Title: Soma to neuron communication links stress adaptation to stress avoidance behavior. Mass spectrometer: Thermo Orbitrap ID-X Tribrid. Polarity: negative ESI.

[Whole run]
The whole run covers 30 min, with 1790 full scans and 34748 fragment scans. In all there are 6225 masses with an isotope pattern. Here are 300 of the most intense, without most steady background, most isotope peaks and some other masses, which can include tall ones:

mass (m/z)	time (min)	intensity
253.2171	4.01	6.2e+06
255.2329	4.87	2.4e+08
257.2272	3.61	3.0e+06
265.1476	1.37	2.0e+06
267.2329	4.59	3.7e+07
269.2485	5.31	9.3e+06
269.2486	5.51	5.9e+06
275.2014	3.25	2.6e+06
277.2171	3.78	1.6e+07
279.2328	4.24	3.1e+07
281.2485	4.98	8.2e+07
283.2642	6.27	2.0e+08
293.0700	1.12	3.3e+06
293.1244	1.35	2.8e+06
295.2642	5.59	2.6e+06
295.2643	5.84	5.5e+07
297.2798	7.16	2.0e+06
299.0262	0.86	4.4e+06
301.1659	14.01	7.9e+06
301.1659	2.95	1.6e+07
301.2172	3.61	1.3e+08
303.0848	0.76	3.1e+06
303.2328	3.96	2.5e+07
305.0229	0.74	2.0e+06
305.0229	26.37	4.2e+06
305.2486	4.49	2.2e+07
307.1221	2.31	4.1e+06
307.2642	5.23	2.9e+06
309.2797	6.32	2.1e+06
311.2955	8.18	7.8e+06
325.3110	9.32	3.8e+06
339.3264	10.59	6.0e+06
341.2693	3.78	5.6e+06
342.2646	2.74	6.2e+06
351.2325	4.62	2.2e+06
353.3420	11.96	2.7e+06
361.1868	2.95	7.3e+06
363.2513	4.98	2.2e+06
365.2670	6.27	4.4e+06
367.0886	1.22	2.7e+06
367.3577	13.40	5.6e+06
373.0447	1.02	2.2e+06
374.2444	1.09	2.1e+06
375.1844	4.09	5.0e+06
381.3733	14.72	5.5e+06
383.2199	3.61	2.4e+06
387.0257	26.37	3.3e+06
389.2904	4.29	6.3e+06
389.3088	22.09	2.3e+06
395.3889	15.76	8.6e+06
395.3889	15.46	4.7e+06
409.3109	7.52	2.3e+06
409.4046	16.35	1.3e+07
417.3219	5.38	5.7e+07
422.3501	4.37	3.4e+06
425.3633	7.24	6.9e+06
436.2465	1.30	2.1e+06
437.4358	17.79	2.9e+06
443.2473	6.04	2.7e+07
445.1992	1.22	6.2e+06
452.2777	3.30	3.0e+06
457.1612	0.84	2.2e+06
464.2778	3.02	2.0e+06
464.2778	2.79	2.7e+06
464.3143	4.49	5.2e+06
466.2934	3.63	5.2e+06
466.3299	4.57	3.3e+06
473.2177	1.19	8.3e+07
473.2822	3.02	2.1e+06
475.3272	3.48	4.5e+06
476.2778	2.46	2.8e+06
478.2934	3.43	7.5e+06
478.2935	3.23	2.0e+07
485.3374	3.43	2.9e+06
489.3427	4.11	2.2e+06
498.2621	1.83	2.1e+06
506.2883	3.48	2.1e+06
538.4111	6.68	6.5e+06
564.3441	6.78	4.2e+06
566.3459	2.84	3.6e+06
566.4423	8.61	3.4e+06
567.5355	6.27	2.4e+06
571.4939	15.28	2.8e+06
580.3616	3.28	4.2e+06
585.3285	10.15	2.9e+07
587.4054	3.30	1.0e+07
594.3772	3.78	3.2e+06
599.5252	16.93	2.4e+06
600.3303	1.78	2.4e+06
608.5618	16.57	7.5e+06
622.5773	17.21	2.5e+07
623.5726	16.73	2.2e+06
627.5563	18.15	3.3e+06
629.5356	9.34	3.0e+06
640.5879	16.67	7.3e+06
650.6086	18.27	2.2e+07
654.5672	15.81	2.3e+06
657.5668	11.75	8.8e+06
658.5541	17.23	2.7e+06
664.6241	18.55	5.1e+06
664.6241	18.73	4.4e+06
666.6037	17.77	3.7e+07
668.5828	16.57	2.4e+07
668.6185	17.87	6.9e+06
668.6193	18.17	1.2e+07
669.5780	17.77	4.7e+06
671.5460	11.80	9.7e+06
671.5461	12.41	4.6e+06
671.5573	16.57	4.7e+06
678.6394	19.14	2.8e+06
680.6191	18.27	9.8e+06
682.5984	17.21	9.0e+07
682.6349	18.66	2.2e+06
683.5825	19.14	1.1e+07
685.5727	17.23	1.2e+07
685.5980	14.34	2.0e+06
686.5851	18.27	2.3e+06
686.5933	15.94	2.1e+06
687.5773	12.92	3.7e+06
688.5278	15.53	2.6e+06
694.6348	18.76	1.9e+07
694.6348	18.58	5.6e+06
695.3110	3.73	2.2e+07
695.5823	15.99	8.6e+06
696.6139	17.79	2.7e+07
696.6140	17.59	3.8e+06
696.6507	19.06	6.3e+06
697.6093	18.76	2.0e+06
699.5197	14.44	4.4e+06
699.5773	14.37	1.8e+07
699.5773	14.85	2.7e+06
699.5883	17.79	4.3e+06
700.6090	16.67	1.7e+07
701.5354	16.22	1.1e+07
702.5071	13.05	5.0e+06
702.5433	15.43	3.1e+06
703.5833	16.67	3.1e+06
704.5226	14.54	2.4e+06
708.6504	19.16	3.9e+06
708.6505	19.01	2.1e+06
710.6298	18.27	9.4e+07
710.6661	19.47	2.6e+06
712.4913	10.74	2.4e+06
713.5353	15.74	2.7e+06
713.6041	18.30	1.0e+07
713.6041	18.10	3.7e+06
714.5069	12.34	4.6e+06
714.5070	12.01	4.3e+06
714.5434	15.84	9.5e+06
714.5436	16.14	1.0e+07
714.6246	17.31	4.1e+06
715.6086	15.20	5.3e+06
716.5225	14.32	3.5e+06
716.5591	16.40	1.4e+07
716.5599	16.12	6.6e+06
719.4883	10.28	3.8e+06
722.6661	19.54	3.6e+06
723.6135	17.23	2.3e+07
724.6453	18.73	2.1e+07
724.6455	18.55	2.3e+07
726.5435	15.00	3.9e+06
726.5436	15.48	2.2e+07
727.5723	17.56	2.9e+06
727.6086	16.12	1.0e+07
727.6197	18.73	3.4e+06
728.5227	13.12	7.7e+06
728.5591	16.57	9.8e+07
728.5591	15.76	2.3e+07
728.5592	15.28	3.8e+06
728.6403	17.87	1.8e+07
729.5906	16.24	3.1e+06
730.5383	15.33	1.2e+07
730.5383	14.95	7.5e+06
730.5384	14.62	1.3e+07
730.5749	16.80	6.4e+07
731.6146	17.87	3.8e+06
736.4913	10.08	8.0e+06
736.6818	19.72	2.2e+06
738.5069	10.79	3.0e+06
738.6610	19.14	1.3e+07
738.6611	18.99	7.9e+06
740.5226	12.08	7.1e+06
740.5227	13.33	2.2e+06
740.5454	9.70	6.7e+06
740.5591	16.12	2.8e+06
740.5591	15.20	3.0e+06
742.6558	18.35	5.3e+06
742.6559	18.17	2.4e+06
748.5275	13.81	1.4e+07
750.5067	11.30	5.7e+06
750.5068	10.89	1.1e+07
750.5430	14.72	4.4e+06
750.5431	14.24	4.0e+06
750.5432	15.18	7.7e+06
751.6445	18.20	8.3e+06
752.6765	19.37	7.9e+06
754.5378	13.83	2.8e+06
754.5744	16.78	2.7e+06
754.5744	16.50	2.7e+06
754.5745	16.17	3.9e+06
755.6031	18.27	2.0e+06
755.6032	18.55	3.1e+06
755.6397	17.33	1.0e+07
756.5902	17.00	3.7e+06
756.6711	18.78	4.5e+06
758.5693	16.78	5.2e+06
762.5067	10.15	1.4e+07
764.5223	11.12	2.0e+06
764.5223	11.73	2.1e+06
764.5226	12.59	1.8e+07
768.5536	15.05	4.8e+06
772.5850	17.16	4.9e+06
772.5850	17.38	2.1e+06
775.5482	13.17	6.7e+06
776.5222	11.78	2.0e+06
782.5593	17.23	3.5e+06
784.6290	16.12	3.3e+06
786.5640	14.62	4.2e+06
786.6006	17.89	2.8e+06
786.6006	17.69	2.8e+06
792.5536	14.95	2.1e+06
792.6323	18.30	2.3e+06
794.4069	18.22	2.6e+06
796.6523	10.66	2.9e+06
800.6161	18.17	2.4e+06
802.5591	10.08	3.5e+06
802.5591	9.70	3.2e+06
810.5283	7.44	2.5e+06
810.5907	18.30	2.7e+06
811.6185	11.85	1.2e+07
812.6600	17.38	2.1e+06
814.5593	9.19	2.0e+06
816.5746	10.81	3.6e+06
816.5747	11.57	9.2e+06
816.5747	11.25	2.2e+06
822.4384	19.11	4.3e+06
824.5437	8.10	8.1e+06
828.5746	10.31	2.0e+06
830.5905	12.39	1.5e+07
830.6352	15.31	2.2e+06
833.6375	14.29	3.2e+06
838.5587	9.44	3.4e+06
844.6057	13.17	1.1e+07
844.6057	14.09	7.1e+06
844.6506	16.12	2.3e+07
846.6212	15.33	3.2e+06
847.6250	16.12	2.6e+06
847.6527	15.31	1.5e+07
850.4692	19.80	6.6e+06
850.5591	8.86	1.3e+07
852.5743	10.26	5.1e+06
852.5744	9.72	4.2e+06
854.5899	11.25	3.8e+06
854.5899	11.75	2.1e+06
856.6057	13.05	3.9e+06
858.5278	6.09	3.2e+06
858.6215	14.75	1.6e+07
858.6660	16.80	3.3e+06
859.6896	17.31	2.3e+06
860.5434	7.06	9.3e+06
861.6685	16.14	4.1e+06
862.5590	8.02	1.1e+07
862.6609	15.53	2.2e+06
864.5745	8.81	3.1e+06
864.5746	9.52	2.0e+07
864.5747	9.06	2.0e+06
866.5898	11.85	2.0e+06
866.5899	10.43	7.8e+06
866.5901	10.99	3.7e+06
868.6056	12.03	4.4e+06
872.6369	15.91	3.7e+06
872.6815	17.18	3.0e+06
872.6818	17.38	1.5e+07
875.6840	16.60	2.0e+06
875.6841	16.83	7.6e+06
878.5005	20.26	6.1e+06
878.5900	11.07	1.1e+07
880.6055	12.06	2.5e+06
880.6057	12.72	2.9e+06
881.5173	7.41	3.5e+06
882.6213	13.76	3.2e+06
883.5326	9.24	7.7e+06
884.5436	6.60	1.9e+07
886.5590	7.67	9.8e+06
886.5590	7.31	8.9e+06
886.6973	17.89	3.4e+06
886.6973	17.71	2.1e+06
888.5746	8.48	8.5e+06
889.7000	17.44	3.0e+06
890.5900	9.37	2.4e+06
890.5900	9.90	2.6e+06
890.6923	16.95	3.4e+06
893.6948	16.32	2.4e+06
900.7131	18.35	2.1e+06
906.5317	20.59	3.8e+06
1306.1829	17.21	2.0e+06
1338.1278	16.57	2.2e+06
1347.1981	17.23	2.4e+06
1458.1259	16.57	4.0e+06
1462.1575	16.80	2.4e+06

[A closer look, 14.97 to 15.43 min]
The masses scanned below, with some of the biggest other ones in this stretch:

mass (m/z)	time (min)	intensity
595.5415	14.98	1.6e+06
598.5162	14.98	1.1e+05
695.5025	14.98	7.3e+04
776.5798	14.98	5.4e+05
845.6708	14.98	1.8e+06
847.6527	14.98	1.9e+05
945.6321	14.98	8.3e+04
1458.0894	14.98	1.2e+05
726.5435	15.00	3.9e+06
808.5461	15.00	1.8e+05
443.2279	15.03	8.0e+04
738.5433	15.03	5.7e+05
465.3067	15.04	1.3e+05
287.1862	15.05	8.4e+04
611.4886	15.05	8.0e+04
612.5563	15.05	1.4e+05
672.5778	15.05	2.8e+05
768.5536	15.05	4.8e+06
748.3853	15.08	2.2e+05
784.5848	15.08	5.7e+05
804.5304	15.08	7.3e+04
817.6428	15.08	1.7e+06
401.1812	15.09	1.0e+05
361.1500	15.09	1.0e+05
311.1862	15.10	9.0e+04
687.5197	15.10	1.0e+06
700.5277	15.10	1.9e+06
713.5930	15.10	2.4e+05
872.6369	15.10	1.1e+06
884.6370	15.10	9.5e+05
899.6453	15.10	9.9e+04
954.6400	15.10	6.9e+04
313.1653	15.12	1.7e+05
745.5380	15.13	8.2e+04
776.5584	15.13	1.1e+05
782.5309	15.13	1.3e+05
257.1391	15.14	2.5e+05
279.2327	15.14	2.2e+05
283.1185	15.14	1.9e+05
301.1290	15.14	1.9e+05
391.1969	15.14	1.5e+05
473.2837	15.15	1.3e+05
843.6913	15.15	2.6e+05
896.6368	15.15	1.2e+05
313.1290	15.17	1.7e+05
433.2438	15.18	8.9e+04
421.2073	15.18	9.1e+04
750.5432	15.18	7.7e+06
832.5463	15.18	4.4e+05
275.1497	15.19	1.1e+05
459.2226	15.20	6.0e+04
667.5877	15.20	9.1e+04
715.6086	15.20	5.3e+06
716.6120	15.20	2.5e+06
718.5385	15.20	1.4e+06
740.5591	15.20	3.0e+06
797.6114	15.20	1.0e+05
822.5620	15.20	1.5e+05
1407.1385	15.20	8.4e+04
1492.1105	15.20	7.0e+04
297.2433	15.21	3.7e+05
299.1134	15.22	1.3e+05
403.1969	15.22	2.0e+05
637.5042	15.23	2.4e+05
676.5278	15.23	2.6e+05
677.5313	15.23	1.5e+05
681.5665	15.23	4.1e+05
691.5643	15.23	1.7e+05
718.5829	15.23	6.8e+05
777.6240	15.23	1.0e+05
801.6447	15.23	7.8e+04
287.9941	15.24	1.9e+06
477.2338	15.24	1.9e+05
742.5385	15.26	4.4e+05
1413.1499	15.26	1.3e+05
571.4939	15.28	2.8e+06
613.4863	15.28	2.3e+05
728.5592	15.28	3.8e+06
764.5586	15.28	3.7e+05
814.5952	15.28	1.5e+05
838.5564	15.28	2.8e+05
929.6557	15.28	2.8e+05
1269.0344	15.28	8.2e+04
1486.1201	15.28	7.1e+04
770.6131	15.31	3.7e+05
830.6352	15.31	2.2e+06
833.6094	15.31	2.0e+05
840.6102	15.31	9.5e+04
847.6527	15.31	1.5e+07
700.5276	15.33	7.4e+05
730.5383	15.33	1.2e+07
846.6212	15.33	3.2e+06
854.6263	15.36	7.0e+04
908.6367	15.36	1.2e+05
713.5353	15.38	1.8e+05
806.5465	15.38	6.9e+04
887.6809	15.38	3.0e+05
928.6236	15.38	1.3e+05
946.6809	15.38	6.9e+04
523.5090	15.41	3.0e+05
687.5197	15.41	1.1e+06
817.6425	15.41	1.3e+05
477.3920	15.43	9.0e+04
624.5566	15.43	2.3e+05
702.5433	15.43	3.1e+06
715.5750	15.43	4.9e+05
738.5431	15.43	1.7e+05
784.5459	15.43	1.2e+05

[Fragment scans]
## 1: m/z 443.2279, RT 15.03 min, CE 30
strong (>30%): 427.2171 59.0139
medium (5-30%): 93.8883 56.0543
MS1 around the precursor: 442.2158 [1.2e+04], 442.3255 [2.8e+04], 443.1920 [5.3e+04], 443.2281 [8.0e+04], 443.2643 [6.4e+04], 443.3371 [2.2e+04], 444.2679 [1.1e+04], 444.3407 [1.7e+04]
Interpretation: The ion is C22H35O9-. This ion alone may not settle the call.

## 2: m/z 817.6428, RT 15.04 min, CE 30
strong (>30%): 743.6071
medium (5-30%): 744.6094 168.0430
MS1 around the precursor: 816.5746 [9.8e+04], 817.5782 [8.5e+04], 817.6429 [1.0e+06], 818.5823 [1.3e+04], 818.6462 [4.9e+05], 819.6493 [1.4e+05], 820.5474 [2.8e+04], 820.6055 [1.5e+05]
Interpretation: Lipid SM 38:1;O2 (C43H87N2O6P, [M+CH3COO]-); chains and positions are not fixed.

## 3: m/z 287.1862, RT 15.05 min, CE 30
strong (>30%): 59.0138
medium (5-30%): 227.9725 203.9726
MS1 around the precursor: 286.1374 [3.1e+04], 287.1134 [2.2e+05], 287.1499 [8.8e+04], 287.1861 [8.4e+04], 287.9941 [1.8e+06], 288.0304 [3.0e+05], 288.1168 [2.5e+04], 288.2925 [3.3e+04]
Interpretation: The ion is C15H27O5-. This ion alone may not settle the call.

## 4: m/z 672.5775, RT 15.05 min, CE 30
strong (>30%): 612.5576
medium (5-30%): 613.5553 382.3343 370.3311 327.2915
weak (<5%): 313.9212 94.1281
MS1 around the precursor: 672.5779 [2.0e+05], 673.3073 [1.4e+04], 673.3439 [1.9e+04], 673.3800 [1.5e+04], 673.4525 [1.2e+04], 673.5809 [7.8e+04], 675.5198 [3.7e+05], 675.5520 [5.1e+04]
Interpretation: Ion C39H78NO7-, likely [M+CH3COO]- of C37H75NO5; structure open. Likely class: Sphingolipids.

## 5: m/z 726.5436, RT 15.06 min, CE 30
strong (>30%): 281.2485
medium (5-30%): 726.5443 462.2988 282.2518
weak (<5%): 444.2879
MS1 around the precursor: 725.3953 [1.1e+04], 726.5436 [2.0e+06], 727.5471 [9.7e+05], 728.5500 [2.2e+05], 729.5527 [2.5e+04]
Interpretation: Lipid PE O-36:3 (C41H78NO7P, [M-H]-); chains and positions are not fixed.

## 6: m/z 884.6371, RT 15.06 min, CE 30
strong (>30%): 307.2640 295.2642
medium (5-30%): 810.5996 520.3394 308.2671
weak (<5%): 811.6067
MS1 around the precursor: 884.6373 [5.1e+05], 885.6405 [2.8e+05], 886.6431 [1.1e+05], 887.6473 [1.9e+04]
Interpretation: phosphatidylcholine; PC 19:1_20:2; C47H88NO8P; [M+CH3COO]-. Double-bond positions are not determined.

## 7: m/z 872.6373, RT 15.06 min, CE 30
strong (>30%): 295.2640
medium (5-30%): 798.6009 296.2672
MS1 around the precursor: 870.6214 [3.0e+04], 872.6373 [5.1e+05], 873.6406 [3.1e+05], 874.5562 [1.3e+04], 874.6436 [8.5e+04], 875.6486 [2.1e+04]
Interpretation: Level 3: PC 19:1_19:1 | C46H88NO8P | [M+CH3COO]-. Chain lengths come from the fragments; sn-positions and double-bond positions are open.

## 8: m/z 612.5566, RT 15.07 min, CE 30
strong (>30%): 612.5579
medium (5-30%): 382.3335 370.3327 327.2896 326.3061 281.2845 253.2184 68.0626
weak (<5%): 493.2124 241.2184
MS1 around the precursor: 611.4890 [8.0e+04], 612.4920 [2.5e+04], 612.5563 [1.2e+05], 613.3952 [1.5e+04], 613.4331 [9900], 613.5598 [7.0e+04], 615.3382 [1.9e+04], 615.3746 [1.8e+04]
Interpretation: Comes out with scan 4, and together they fit one molecule, C37H75NO5, as [M+CH3COO]- there and [M-H]- here. The ion is then C37H74NO5-.

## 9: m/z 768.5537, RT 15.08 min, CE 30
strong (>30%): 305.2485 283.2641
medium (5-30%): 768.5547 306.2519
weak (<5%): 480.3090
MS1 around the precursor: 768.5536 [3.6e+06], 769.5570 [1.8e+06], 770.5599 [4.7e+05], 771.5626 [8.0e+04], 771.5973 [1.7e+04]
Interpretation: [M-H]- of PE 18:0_20:3, C43H80NO8P (rule-based lipid annotation). Double-bond positions are not determined.

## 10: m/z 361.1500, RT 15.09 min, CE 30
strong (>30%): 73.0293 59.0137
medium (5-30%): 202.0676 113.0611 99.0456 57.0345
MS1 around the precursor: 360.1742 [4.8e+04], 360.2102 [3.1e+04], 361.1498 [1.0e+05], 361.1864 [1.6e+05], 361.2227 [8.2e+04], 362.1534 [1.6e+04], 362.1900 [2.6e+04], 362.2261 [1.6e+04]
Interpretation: Assigned ions: 113.0611 C6H9O2-, 99.0456 C5H7O2-, 73.0293 C3H5O2-, 59.0137 C2H3O2-, 57.0345 C3H5O-. The ion is C16H25O9-.

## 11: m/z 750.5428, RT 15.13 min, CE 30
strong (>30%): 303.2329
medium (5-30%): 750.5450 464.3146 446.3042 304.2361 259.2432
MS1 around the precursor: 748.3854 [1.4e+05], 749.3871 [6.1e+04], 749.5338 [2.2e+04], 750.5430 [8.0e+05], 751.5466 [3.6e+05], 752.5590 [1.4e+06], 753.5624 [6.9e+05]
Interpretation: Peaks explained: 464.3146 C23H47NO6P-, 446.3042 C23H45NO5P-, 303.2329 C20H31O2-, 259.2432 C19H31-. The ion is C43H77NO7P-. Likely class: Glycerophospholipids.

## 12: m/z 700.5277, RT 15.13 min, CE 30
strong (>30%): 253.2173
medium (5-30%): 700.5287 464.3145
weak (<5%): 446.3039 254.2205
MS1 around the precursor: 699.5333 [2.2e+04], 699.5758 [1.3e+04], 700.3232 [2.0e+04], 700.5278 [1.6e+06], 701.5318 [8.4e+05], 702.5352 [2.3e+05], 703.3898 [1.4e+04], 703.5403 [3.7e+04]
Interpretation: Assigned product ions: 464.3145 C23H47NO6P-, 446.3039 C23H45NO5P-, 253.2173 C16H29O2-. The ion is C39H75NO7P-. Likely class: Glycerophospholipids.

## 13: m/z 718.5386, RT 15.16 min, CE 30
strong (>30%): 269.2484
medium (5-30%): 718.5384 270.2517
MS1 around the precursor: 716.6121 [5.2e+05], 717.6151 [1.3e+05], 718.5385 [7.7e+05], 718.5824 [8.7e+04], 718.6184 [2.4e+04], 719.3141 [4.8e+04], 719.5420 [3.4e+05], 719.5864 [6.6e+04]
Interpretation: Level 3: PE 17:0_17:0 | C39H78NO8P | [M-H]-. The spectrum gives chain length, not branching or attachment site.

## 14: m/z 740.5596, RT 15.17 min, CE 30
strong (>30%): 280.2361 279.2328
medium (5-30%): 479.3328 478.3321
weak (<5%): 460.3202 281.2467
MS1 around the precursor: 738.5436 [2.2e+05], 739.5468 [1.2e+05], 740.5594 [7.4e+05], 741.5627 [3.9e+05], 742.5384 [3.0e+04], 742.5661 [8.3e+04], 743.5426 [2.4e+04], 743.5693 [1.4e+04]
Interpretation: Ion C42H79NO7P-, likely [M-H]- of C42H80NO7P; structure open. Likely class: Glycerophospholipids.

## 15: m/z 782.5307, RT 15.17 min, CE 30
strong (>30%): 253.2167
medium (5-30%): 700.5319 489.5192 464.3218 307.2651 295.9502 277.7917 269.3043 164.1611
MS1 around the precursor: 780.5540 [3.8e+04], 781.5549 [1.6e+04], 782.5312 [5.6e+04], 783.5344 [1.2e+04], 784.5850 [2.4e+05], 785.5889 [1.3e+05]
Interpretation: A weak lead: PC O-32:2, C40H78NO7P, [M-H+HCOONa]-. This ion alone may not settle the call.

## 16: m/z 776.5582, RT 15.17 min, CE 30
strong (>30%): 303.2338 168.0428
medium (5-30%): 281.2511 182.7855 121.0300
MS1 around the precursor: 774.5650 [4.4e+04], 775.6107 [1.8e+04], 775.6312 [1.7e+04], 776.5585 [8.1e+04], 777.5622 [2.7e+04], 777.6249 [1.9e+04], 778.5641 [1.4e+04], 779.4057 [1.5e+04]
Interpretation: Ion C45H79NO7P-, likely [M-H]- of C45H80NO7P; structure open.

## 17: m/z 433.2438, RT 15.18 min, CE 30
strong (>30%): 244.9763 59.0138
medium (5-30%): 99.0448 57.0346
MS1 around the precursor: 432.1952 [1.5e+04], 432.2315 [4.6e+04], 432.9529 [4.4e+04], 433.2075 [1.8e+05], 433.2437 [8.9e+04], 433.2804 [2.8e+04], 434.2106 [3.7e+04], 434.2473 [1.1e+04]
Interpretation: Best ion formula, uncertain: C21H37O9-. A better scan would help confirm this. The spectrum may be mixed.

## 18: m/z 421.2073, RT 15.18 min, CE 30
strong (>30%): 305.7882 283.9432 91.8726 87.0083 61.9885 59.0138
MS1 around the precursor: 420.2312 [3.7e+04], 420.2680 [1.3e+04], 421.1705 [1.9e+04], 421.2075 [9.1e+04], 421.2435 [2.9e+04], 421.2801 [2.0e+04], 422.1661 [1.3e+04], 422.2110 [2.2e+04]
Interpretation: Best ion formula, uncertain: C19H33O10-. Much of the strong signal is not assigned to this ion.

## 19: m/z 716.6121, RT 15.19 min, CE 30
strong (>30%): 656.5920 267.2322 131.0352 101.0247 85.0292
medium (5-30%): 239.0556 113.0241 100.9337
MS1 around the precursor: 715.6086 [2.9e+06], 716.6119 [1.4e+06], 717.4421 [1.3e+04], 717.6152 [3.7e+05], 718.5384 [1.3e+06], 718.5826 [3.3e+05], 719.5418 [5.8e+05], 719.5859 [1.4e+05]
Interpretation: Ion C42H83O8-, likely [M+CH3COO]- of C40H80O6; structure open. The selected precursor is its M+1 isotope peak.

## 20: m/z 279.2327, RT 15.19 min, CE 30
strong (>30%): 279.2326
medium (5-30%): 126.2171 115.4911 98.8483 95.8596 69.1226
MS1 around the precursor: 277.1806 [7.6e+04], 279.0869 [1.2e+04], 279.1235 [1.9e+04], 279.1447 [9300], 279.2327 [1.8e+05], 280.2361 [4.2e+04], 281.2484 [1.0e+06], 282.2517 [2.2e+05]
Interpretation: Best ion formula, uncertain: C18H31O2-. Possibly formed in the source.

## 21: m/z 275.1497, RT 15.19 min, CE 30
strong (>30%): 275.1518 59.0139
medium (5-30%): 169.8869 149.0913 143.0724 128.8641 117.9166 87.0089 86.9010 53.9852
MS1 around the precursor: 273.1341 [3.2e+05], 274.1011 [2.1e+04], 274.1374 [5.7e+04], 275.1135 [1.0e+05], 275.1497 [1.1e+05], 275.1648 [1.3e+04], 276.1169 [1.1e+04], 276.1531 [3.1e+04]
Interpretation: No annotation. The spectrum may be mixed.

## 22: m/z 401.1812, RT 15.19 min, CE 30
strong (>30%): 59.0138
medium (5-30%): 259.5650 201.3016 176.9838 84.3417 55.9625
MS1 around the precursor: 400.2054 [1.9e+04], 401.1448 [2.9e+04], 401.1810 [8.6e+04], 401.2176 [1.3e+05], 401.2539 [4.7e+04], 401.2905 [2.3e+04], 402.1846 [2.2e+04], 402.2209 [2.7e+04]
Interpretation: Best ion formula, uncertain: C19H29O9-. The spectrum may be mixed.

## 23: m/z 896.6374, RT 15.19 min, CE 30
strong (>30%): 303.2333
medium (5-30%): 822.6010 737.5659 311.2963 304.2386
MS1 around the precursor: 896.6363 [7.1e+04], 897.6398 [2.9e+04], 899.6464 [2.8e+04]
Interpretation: Lipid: PC 20:0_20:4 (C48H88NO8P, [M+CH3COO]-).

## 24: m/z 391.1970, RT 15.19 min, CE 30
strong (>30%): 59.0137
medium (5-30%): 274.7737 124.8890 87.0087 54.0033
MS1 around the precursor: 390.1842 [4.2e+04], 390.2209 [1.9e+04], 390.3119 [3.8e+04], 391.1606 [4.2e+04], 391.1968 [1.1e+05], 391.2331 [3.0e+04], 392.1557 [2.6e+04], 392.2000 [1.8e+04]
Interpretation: Best ion formula, uncertain: C18H31O9-.

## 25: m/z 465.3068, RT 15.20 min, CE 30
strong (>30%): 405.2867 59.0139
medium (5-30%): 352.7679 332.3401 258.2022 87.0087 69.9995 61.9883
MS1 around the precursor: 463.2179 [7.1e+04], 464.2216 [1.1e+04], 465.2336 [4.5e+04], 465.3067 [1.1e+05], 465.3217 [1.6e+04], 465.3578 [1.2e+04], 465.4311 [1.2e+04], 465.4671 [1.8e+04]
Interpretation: Ranked ion formulas (unconfirmed): C23H45O9- 0.57. Under C23H45O9-: fragments: 405.2867 C21H41O7-, 59.0139 C2H3O2-. Precursor loses C2H4O2 to 405.2867.

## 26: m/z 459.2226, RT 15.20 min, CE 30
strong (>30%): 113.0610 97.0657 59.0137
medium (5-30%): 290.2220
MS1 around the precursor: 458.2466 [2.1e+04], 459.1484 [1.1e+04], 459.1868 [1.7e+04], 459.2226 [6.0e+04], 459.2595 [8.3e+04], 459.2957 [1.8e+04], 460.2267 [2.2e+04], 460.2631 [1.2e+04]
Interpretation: Best ion formula, uncertain: C22H35O10-. The spectrum may be mixed.

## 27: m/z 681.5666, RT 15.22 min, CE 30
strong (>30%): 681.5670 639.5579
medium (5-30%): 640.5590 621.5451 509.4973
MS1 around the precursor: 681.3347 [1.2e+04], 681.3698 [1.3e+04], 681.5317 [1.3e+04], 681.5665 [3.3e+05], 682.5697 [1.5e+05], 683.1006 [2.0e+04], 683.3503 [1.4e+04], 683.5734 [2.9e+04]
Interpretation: The ion is C41H77O7-.

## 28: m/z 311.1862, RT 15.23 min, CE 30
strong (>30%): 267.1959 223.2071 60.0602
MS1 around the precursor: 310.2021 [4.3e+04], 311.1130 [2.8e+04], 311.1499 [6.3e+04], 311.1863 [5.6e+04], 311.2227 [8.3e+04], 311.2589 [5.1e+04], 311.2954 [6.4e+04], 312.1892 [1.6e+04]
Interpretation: Peaks explained: 267.1959 C16H27O3-, 223.2071 C15H27O-. The ion is C17H27O5-.

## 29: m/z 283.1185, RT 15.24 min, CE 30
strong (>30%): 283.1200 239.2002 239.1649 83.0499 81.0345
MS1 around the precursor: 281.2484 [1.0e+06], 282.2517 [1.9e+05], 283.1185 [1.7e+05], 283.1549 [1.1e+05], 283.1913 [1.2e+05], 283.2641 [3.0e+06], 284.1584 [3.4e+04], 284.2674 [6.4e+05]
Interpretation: Best ion formula, uncertain: C14H19O6-. The spectrum may be mixed.

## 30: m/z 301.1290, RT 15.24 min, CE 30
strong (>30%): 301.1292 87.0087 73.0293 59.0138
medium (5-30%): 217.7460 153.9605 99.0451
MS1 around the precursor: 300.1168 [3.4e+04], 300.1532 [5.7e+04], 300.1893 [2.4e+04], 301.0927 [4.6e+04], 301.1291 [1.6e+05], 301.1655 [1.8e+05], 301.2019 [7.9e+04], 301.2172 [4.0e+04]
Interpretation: Best ion formula, uncertain: C14H21O7-. The spectrum may be mixed.

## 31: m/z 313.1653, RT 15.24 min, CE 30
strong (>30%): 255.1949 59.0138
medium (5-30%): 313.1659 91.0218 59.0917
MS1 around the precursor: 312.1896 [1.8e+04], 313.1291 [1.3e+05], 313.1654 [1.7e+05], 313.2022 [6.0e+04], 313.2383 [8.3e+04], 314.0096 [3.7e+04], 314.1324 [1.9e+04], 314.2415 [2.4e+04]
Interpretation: Best ion formula, uncertain: C16H25O6-. A better scan would help confirm this. The spectrum may be mixed.

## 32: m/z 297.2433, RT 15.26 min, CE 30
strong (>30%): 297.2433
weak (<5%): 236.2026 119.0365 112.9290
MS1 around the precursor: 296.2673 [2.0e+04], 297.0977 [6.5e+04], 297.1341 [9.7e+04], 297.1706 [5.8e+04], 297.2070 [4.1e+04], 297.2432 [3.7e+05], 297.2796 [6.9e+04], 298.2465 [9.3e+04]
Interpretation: Best ion formula, uncertain: C18H33O3-. A better scan would help confirm this.

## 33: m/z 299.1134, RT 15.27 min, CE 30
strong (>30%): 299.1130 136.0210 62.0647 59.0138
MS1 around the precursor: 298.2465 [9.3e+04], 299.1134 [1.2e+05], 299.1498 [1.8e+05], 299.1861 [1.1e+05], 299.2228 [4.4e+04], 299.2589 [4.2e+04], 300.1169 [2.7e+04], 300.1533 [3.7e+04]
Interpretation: The ion is C14H19O7-. A better scan would help confirm this. The spectrum may be mixed.

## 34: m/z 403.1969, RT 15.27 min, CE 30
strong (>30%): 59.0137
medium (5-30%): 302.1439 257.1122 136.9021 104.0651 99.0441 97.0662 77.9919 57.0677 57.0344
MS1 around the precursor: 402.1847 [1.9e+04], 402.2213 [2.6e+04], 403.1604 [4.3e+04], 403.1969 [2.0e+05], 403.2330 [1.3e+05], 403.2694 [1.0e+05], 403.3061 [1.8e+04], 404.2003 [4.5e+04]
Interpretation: Best ion formula, uncertain: C19H31O9-. A better scan would help confirm this. The spectrum may be mixed.

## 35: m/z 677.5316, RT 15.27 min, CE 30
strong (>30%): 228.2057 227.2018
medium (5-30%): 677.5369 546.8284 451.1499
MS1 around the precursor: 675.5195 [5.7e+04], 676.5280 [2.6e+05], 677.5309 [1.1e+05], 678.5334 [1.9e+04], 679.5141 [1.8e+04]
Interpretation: A weak lead: PC O-29:0, C37H76NO7P, [M-H]-. The selected precursor is its M+1 isotope peak.

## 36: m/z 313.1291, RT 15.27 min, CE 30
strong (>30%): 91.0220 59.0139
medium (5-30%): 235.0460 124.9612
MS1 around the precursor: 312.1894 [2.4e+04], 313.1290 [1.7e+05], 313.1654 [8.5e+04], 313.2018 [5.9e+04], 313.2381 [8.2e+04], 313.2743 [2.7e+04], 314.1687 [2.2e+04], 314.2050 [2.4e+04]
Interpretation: Best ion formula, uncertain: C15H21O7-. A better scan would help confirm this. The spectrum may be mixed.

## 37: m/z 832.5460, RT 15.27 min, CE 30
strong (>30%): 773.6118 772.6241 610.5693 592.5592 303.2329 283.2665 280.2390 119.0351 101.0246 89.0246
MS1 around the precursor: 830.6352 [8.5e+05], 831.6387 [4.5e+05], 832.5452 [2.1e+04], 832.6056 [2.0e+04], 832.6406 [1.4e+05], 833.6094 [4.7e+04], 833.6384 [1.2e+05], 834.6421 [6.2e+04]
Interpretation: Best ion formula, uncertain: C45H80NNaO9P-. This ion alone may not settle the call. The spectrum may be mixed.

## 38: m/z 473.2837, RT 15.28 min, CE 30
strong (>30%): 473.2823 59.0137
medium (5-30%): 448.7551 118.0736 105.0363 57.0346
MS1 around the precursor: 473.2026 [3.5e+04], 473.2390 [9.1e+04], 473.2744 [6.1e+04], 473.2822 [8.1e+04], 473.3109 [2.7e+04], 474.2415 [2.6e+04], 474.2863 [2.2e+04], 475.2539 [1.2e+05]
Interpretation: No confident match or formula. The spectrum may be mixed.

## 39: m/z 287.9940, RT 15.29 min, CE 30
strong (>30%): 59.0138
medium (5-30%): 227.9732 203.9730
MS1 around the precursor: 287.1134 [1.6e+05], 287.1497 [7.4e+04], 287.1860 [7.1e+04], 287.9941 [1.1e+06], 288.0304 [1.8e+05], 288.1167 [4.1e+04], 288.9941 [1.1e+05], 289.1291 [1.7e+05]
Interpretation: Ranked ion formulas (unconfirmed): C6H11NO8PS- 0.47. Precursor loses C2H4O2 to 227.9732.

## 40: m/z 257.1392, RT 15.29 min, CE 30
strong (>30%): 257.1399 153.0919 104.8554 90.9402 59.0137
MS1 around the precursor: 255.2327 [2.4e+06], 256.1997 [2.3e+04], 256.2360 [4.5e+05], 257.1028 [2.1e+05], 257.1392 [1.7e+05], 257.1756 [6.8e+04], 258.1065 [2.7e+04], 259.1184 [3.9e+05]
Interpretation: Best ion formula, uncertain: C13H21O5-. The spectrum may be mixed.

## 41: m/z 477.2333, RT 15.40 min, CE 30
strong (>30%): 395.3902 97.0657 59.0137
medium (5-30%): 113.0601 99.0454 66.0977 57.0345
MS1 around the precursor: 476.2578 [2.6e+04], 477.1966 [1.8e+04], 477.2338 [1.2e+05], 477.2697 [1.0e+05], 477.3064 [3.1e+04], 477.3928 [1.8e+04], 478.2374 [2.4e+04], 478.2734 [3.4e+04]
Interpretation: Best ion formula, uncertain: C22H37O11-. A better scan would help confirm this. The spectrum may be mixed.

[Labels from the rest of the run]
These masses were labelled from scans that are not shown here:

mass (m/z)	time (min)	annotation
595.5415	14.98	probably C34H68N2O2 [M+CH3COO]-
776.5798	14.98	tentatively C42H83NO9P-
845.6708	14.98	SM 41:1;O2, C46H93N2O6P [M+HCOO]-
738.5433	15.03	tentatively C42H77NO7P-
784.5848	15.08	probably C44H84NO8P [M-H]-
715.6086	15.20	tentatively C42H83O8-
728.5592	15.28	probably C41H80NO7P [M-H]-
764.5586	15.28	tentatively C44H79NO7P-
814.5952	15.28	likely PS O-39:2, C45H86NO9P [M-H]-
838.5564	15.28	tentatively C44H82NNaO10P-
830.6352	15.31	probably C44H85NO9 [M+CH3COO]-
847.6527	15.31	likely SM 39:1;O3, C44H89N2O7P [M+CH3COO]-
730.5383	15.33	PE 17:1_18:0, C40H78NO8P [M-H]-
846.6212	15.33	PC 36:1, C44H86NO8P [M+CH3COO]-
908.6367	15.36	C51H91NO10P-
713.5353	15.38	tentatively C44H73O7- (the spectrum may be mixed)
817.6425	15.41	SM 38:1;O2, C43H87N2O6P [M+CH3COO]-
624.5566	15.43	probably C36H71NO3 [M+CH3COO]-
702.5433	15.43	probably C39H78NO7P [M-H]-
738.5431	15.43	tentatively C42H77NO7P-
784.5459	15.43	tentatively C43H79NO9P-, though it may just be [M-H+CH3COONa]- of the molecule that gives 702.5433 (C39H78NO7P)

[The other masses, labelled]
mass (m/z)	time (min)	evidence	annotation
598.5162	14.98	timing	probably [M+NO3]- of the molecule that gives 595.5415 (C34H68N2O2)
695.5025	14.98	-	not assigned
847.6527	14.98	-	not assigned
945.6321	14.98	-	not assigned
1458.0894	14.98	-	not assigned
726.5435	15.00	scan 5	PE O-36:3, C41H78NO7P [M-H]-
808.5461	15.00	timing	probably [M-H+CH3COONa]- of the molecule that gives 726.5435 (PE O-36:3)
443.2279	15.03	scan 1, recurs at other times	probably C22H35O9- (perhaps background, or a peak's tail)
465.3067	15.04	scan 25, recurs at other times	not assigned (perhaps background, or a peak's tail)
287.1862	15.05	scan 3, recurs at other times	probably C15H27O5- (perhaps background, or a peak's tail)
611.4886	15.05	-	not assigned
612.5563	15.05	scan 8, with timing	probably [M-H]- of the molecule that gives 672.5778 (C37H75NO5)
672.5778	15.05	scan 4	probably C37H75NO5 [M+CH3COO]-
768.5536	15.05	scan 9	PE 18:0_20:3, C43H80NO8P [M-H]-
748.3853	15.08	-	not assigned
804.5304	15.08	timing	probably [M+Cl]- of the molecule that gives 768.5536 (PE 18:0_20:3)
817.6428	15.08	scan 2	SM 38:1;O2, C43H87N2O6P [M+CH3COO]-
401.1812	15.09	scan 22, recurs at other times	tentatively C19H29O9- (the spectrum may be mixed) (perhaps background, or a peak's tail)
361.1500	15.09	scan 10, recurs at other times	C16H25O9- (perhaps background, or a peak's tail)
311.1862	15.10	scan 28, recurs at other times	C17H27O5- (perhaps background, or a peak's tail)
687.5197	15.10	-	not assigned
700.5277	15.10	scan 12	C39H75NO7P-
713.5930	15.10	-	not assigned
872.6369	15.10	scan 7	PC 19:1_19:1, C46H88NO8P [M+CH3COO]-
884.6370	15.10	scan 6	PC 19:1_20:2, C47H88NO8P [M+CH3COO]-
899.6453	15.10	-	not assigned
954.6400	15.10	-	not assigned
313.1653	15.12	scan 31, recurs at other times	tentatively C16H25O6- (the spectrum may be mixed) (perhaps background, or a peak's tail)
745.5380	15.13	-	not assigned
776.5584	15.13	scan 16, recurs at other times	probably C45H80NO7P [M-H]- (perhaps background, or a peak's tail)
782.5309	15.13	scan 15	tentatively PC O-32:2, C40H78NO7P [M-H+HCOONa]-
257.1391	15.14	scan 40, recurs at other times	tentatively C13H21O5- (the spectrum may be mixed) (perhaps background, or a peak's tail)
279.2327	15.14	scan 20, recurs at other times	tentatively C18H31O2- (perhaps background, or a peak's tail)
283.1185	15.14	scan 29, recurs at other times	tentatively C14H19O6- (the spectrum may be mixed) (perhaps background, or a peak's tail)
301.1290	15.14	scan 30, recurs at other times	tentatively C14H21O7- (the spectrum may be mixed) (perhaps background, or a peak's tail)
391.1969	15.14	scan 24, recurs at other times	tentatively C18H31O9- (perhaps background, or a peak's tail)
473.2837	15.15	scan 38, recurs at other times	not assigned (perhaps background, or a peak's tail)
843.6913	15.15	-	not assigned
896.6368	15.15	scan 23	PC 20:0_20:4, C48H88NO8P [M+CH3COO]-
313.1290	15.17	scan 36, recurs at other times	tentatively C15H21O7- (the spectrum may be mixed) (perhaps background, or a peak's tail)
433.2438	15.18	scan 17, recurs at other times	tentatively C21H37O9- (the spectrum may be mixed) (perhaps background, or a peak's tail)
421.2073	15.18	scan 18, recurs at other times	tentatively C19H33O10- (the spectrum may be mixed) (perhaps background, or a peak's tail)
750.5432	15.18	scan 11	C43H77NO7P-
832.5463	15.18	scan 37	tentatively C45H80NNaO9P- (the spectrum may be mixed)
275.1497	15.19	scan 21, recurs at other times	not assigned (perhaps background, or a peak's tail)
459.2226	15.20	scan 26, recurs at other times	tentatively C22H35O10- (the spectrum may be mixed) (perhaps background, or a peak's tail)
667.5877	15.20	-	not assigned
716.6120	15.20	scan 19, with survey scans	probably an isotope peak of 715.6086
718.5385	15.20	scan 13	PE 17:0_17:0, C39H78NO8P [M-H]-
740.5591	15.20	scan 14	probably C42H80NO7P [M-H]-
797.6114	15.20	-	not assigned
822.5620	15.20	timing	probably [M-H+CH3COONa]- of the molecule that gives 740.5591 (C42H80NO7P)
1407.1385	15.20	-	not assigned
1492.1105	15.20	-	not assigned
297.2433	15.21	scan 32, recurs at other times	tentatively C18H33O3- (perhaps background, or a peak's tail)
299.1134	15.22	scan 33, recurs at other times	probably C14H19O7- (the spectrum may be mixed) (perhaps background, or a peak's tail)
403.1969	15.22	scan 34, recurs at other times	tentatively C19H31O9- (the spectrum may be mixed) (perhaps background, or a peak's tail)
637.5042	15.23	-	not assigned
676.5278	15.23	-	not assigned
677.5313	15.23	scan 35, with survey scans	probably an isotope peak of 676.5278
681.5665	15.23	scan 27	C41H77O7-
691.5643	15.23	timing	probably [M+Cl]- of the molecule that gives 715.6086 (tentatively C40H80O6)
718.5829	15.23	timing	probably [M+NO3]- of the molecule that gives 715.6086 (tentatively C40H80O6)
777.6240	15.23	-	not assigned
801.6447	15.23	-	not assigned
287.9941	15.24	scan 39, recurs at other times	not assigned (perhaps background, or a peak's tail)
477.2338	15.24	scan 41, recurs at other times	tentatively C22H37O11- (the spectrum may be mixed) (perhaps background, or a peak's tail)
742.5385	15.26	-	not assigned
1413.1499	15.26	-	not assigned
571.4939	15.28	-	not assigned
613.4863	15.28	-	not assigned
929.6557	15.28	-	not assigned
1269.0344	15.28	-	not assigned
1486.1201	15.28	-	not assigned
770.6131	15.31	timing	probably [M-H]- of the molecule that gives 830.6352 (C44H85NO9)
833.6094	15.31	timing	probably [M+NO3]- of the molecule that gives 830.6352 (C44H85NO9)
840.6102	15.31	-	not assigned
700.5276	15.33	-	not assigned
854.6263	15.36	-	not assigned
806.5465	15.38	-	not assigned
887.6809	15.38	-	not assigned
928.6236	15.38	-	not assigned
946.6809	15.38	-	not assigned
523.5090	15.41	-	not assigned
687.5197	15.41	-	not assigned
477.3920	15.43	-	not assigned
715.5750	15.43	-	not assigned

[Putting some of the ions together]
- At 14.98 min, 2 masses probably come from one molecule, C34H68N2O2: 595.5415 [M+CH3COO]- and 598.5162 [M+NO3]-.
- At 15.00 min, 2 masses probably come from one molecule, PE O-36:3 (C41H78NO7P): 726.5435 [M-H]- and 808.5461 [M-H+CH3COONa]-.
- At 15.05 min, 2 masses probably come from one molecule, PE 18:0_20:3 (C43H80NO8P): 768.5536 [M-H]- and 804.5304 [M+Cl]-.
- At 15.05 min, 2 masses probably come from one molecule, C37H75NO5: 672.5778 [M+CH3COO]- and 612.5563 [M-H]-.
- At 15.20 min, 2 masses probably come from one molecule, C42H80NO7P: 740.5591 [M-H]- and 822.5620 [M-H+CH3COONa]-.
- At 15.20 min, 3 masses probably come from one molecule, C40H80O6: 715.6086 [M+CH3COO]-, 691.5643 [M+Cl]- and 718.5829 [M+NO3]-.
- At 15.31 min, 3 masses probably come from one molecule, C44H85NO9: 830.6352 [M+CH3COO]-, 770.6131 [M-H]- and 833.6094 [M+NO3]-.